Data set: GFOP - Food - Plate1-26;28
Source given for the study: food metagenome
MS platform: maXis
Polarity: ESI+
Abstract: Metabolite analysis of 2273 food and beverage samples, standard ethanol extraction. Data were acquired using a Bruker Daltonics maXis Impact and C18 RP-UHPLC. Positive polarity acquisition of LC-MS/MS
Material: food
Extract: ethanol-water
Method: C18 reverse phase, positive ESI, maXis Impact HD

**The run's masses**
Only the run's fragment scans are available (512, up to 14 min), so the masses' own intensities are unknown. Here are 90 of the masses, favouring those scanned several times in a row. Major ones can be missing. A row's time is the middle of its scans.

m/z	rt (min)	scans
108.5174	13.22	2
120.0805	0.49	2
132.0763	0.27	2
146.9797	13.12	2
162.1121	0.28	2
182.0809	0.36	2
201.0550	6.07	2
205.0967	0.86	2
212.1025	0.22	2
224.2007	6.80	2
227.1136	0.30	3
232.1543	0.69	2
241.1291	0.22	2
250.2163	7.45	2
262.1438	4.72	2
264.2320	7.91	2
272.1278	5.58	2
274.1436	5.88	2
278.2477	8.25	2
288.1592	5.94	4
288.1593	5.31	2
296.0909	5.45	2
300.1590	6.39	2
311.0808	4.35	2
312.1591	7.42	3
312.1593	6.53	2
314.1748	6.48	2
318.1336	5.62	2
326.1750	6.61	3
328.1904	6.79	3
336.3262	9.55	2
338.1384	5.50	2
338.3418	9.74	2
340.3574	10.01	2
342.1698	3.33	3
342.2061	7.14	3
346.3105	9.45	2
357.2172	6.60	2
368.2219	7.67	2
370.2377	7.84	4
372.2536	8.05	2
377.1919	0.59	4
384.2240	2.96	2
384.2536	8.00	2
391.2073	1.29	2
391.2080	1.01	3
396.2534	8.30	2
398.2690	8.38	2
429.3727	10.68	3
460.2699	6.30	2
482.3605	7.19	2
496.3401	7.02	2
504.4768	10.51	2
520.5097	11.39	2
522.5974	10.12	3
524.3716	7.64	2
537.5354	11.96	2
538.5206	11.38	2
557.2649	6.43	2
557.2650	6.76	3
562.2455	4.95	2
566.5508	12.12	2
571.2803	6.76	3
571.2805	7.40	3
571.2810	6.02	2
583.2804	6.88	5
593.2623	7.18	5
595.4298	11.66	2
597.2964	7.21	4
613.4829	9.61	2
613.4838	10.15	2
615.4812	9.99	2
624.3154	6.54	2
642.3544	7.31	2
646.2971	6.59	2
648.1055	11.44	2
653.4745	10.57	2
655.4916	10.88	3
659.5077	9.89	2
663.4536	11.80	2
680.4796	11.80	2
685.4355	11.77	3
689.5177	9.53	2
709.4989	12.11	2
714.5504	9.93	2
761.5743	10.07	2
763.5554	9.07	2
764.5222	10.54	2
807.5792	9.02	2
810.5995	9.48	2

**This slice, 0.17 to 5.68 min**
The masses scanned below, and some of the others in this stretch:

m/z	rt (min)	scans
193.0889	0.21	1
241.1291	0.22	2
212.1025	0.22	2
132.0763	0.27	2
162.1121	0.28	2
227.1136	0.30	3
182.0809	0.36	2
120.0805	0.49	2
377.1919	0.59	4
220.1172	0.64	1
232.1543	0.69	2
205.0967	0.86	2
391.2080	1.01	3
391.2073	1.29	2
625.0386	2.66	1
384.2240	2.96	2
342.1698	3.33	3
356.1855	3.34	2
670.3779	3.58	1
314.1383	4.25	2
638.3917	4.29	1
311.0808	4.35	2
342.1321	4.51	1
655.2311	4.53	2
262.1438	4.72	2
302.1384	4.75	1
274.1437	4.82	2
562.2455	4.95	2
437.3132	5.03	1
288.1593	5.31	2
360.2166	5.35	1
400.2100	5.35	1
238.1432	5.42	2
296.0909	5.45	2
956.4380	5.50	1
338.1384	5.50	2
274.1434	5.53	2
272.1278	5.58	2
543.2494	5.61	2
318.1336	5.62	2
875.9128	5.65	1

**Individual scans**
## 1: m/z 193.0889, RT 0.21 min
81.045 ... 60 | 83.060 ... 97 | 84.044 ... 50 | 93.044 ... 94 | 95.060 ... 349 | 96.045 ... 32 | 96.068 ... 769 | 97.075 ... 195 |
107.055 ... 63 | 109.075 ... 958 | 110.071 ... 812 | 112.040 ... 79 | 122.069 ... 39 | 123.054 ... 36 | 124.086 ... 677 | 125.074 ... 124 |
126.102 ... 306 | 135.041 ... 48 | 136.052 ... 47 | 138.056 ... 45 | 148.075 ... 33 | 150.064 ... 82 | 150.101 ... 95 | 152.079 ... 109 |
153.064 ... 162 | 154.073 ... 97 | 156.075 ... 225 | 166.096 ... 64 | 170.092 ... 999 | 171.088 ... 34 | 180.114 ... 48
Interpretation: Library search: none. Formula: undetermined.

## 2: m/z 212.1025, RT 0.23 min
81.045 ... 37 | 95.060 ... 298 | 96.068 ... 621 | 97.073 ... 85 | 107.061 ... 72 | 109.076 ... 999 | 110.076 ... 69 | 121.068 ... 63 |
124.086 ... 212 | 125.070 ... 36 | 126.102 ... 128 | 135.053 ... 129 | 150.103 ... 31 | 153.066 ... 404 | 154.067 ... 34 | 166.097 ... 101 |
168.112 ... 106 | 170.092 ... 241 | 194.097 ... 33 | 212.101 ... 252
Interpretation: [M+H]+ of C9H13N3O3, probably N-Acetyl-3-methylhistidine, CC(=O)NC(Cc1cncn1C)C(=O)O. Estimated probability 0.78.
Candidates for C9H13N3O3 [M+H]+, with the chance of each: N-Acetyl-3-methylhistidine, CC(=O)NC(Cc1cncn1C)C(=O)O, p=0.78; N-Acetyl-1-methyl-histidine, CC(=O)NC(Cc1cn(C)cn1)C(=O)O, p=0.03; other, p=0.19
Fragment ions: 95.060 = C5H7N2+; 109.076 = C6H9N2+; 124.086 = C6H10N3+ (loss of C3H4O3); 126.102 = C6H12N3+ (loss of C3H2O3); 153.066 = C7H9N2O2+ (loss of C2H5NO); 166.097 = C8H12N3O+ (loss of CH2O2); 168.112 = C8H14N3O+ (loss of CO2); 170.092 = C7H12N3O2+ (loss of C2H2O); 212.101 = C9H14N3O3+ (precursor)

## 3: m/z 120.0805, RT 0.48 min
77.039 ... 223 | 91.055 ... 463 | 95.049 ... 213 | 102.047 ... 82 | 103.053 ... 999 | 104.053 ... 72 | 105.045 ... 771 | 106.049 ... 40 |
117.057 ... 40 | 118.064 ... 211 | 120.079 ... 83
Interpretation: Ion formula C8H10N+; adduct and structure open. Possibly formed in the source.

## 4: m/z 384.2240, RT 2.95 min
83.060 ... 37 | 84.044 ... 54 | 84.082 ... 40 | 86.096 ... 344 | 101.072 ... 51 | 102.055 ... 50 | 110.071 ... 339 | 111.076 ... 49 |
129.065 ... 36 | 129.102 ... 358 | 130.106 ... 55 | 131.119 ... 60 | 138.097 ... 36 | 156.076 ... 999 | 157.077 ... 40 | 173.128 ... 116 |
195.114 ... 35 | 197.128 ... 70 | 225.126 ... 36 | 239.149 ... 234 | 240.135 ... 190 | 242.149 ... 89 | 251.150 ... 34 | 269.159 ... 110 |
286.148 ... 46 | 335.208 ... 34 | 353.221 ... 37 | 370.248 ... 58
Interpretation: C17H30N5O5+; most likely C17H29N5O5 as [M+H]+. No structure assigned. Estimated probability 0.84.
Candidates for C17H29N5O5 [M+H]+, with the chance of each: CC(C)CC(NC(=O)C(N)C(C)CO)C(=O)NC(Cc1cnc[nH]1)C(=O)O (in silico), p=0.14; CCC(C)C(NC(=O)C(N)C(C)CO)C(=O)NC(Cc1cnc[nH]1)C(=O)O (in silico), p=0.04; other, p=0.82
Fragment ions: 84.044 = C4H6NO+; 86.096 = C5H12N+; 102.055 = C4H8NO2+; 110.071 = C5H8N3+; 129.102 = C6H13N2O+; 156.076 = C6H10N3O2+; 173.128 = C8H17N2O2+; 197.128 = C10H17N2O2+; 239.149 = C11H19N4O2+; 240.135 = C11H18N3O3+; 242.149 = C11H20N3O3+; 269.159 = C12H21N4O3+

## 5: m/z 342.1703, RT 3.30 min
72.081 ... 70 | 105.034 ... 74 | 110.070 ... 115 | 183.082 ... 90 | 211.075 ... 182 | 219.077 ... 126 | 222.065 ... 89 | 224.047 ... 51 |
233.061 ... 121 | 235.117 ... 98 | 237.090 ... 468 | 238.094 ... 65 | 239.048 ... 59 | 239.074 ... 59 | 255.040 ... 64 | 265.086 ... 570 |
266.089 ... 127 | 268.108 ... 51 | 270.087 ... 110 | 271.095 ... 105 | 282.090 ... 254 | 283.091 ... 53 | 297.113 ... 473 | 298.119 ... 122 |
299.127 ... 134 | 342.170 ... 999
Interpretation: Ion formula C20H24NO4+; adduct and structure open. Estimated probability 1.00.
Fragment ions: 72.081 = C4H10N+; 105.034 = C7H5O+; 211.075 = C14H11O2+; 237.090 = C16H13O2+; 265.086 = C17H13O3+; 270.087 = C16H14O4+•; 271.095 = C16H15O4+ (loss of C4H9N); 297.113 = C18H17O4+ (loss of C2H7N); 299.127 = C18H19O4+ (loss of C2H5N); 342.170 = C20H24NO4+ (precursor)

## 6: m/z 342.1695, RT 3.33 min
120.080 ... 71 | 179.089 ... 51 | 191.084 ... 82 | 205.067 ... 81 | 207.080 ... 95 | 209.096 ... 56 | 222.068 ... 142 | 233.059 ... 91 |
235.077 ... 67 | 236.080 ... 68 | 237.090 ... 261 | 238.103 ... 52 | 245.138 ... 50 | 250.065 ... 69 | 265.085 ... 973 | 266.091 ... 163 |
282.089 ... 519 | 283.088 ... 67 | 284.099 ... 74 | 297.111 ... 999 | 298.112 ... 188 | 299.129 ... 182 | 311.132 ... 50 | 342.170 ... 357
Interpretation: Ion formula C20H24NO4+; adduct and structure open. Estimated probability 1.00.
Fragment ions: 120.080 = C8H10N+; 207.080 = C15H11O+; 209.096 = C15H13O+; 222.068 = C15H10O2+•; 237.090 = C16H13O2+; 265.085 = C17H13O3+; 282.089 = C17H14O4+•; 297.111 = C18H17O4+ (loss of C2H7N); 342.170 = C20H24NO4+ (precursor)

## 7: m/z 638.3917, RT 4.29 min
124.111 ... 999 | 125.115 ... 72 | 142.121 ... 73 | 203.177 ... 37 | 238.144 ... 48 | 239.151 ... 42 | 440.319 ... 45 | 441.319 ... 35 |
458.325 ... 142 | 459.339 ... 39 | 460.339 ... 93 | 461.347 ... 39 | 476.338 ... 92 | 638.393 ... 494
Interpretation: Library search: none. Formula candidates: C34H56NO10+ 0.13. Small ions: 124.111 C8H14N+.

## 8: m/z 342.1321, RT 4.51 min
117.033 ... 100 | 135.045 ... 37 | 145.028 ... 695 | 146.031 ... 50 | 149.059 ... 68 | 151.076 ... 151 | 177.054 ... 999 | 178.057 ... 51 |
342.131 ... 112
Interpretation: Ion formula probably C19H20NO5+. A better scan would help confirm this. Estimated probability 0.84.
Fragment ions: 117.033 = C8H5O+; 145.028 = C9H5O2+; 149.059 = C9H9O2+; 151.076 = C9H11O2+; 177.054 = C10H9O3+; 342.131 = C19H20NO5+ (precursor)

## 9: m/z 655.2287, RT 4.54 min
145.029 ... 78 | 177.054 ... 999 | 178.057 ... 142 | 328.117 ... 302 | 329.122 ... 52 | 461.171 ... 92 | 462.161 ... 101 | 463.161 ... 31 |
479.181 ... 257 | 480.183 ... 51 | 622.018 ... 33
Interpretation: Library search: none. Formula candidates: C36H35N2O10+ 0.09.

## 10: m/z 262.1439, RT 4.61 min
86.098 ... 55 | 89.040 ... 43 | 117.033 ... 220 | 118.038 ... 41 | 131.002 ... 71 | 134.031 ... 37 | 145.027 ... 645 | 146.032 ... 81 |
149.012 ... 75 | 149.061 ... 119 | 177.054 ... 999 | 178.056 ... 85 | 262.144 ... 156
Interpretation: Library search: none. Formula candidates: C15H20NO3+ 0.89. Under C15H20NO3+: assigned ions: 177.054 C10H9O3+, 145.027 C9H5O2+, 117.033 C8H5O+.

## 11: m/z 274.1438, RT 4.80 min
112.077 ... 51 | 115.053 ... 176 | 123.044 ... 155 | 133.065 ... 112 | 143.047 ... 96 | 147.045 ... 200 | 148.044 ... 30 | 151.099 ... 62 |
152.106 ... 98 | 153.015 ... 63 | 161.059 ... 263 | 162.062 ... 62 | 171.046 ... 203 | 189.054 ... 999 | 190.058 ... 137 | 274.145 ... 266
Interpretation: Ion formula C16H20NO3+; adduct and structure open. A better scan would help confirm this. Estimated probability 0.98.
Fragment ions: 115.053 = C9H7+; 123.044 = C7H7O2+; 161.059 = C10H9O2+; 189.054 = C11H9O3+ (loss of C5H11N); 274.145 = C16H20NO3+ (precursor)

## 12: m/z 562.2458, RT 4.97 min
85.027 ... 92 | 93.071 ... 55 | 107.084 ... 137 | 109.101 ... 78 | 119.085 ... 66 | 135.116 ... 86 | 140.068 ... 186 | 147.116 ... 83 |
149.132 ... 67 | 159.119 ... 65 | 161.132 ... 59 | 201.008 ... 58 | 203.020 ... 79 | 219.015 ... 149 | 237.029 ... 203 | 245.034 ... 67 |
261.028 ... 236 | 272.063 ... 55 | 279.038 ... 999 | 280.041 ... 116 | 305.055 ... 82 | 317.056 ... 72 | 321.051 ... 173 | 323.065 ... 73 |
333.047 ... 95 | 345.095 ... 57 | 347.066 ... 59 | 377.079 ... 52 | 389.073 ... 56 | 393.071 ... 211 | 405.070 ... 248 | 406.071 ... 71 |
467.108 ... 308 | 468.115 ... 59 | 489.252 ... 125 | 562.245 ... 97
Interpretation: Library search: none. Formula: undetermined. Small ions: 161.132 C12H17+, 149.132 C11H17+, 147.116 C11H15+, 135.116 C10H15+, 119.085 C9H11+, 109.101 C8H13+.

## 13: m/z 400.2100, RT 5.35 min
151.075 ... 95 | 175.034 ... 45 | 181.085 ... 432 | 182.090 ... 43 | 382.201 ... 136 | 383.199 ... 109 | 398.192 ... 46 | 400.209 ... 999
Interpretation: C21H31NNaO5+; most likely C21H31NO5 as [M+Na]+. No structure assigned. This ion alone may not settle the call. Estimated probability 0.82.
Fragment ions: 151.075 = C9H11O2+; 181.085 = C10H13O3+; 400.209 = C21H31NNaO5+ (precursor)

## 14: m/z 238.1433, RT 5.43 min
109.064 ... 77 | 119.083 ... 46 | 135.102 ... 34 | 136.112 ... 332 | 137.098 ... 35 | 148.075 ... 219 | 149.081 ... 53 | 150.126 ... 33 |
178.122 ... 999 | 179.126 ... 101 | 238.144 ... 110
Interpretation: C13H20NO3+; most likely C13H19NO3 as [M+H]+. No structure assigned. Estimated probability 0.85.
Fragment ions: 109.064 = C7H9O+; 136.112 = C9H14N+; 148.075 = C9H10NO+ (loss of C4H10O2); 178.122 = C11H16NO+ (loss of C2H4O2); 238.144 = C13H20NO3+ (precursor)

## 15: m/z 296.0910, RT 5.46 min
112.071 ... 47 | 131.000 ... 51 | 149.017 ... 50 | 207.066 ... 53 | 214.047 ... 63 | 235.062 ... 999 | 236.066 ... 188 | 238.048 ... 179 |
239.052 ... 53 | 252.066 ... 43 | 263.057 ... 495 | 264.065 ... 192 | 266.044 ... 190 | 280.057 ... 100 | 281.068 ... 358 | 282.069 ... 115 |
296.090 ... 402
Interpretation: Tentatively Piperolactam D, COc1c(OC)c(O)c2c3c(cc4ccccc42)NC(=O)c13 or a related isomer (C17H13NO4, [M+H]+). Estimated probability 0.60.
Fragment ions: 207.066 = C11H11O4+ (loss of C6H3N); 235.062 = C15H9NO2+•; 238.048 = C14H8NO3+ (loss of C3H6O); 252.066 = C15H10NO3+ (loss of C2H4O); 263.057 = C16H9NO3+•; 264.065 = C16H10NO3+ (loss of CH4O); 266.044 = C15H8NO4+ (loss of C2H6); 281.068 = C16H11NO4+•; 296.090 = C17H14NO4+ (precursor)

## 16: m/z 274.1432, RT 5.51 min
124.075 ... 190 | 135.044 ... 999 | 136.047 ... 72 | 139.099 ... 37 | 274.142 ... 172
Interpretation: [M+H]+ of C16H19NO3, probably Piperamide-C5:1, O=C(C=CCCc1ccc2c(c1)OCO2)N1CCCC1. Estimated probability 0.71. Class: Benzodioxoles.
Candidates for C16H19NO3 [M+H]+, with the chance of each: Piperamide-C5:1, O=C(C=CCCc1ccc2c(c1)OCO2)N1CCCC1, p=0.71; other, p=0.29
Fragment ions: 124.075 = C7H10NO+; 135.044 = C8H7O2+ methylenedioxybenzyl or methoxybenzoyl; 274.142 = C16H20NO3+ (precursor)

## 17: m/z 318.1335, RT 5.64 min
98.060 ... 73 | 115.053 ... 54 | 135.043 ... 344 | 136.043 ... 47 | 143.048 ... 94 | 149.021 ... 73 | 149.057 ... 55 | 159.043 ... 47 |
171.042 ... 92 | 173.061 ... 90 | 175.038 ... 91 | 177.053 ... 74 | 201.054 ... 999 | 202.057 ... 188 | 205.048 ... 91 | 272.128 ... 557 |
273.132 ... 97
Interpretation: [M+H]+ of C17H19NO5, probably CC(C)C(NC(=O)C=CC=Cc1ccc2c(c1)OCO2)C(=O)O. Estimated probability 0.73.
Candidates for C17H19NO5 [M+H]+, with the chance of each: CC(C)C(NC(=O)C=CC=Cc1ccc2c(c1)OCO2)C(=O)O, p=0.73; other, p=0.27
Fragment ions: 98.060 = C5H8NO+; 115.053 = C9H7+; 135.043 = C8H7O2+; 143.048 = C10H7O+; 159.043 = C10H7O2+; 175.038 = C10H7O3+; 201.054 = C12H9O3+; 205.048 = C11H9O4+; 272.128 = C16H18NO3+ (loss of CH2O2)

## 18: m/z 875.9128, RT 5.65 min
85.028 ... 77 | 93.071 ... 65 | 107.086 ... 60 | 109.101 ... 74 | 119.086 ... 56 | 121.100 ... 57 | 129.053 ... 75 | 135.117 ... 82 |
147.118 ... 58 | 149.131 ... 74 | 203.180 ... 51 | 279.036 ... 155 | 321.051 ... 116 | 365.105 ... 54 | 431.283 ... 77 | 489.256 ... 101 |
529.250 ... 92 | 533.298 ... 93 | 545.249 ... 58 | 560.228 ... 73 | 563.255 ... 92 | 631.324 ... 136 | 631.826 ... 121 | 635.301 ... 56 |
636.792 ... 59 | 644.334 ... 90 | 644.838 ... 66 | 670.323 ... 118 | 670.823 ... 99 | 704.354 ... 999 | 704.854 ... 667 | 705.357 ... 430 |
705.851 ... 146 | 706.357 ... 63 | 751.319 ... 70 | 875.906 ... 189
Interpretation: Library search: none. Formula: undetermined. Small ions: 149.131 C11H17+, 135.117 C10H15+, 109.101 C8H13+, 107.086 C8H11+, 85.028 C4H5O2+.

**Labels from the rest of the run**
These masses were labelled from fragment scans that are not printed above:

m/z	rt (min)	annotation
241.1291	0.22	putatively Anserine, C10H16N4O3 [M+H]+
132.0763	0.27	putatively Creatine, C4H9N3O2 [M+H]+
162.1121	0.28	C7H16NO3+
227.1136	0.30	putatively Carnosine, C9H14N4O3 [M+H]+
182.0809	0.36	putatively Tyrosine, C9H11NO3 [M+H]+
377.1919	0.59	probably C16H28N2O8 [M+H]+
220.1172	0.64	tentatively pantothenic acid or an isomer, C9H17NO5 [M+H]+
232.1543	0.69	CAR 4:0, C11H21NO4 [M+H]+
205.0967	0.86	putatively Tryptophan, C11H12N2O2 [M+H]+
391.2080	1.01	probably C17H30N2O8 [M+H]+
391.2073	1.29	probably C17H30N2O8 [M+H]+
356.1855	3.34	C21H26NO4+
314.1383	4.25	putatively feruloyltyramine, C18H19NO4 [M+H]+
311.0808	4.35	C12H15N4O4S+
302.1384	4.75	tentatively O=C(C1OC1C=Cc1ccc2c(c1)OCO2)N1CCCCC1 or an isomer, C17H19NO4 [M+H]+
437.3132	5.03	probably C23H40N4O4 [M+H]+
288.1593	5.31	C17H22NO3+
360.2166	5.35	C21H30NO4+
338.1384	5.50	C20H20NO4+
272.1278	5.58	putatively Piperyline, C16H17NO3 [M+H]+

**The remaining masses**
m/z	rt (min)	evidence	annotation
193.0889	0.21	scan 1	unknown
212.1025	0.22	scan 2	likely N-Acetyl-3-methylhistidine, C9H13N3O3 [M+H]+
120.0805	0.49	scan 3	probably C8H10N+
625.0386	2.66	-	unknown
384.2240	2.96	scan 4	probably C17H29N5O5 [M+H]+
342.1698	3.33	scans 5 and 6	C20H24NO4+
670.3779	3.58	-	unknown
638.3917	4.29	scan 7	unknown
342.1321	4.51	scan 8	tentatively C19H20NO5+
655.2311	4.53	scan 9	unknown
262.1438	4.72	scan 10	unknown
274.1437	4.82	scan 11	probably C16H20NO3+
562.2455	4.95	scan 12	unknown
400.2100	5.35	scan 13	probably C21H31NO5 [M+Na]+
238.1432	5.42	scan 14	probably C13H19NO3 [M+H]+
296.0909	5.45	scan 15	tentatively Piperolactam D or an isomer, C17H13NO4 [M+H]+
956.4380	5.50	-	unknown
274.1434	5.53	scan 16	likely Piperamide-C5:1, C16H19NO3 [M+H]+
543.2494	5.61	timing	probably [2M+H]+ of the molecule that gives 272.1278 (putatively Piperyline)
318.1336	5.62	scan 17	likely CC(C)C(NC(=O)C=CC=Cc1ccc2c(c1)OCO2)C(=O)O, C17H19NO5 [M+H]+
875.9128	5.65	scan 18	unknown

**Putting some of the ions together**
- At 5.58 min, 2 masses probably come from one molecule, putatively Piperyline (C16H17NO3): 272.1278 [M+H]+ and 543.2494 [2M+H]+.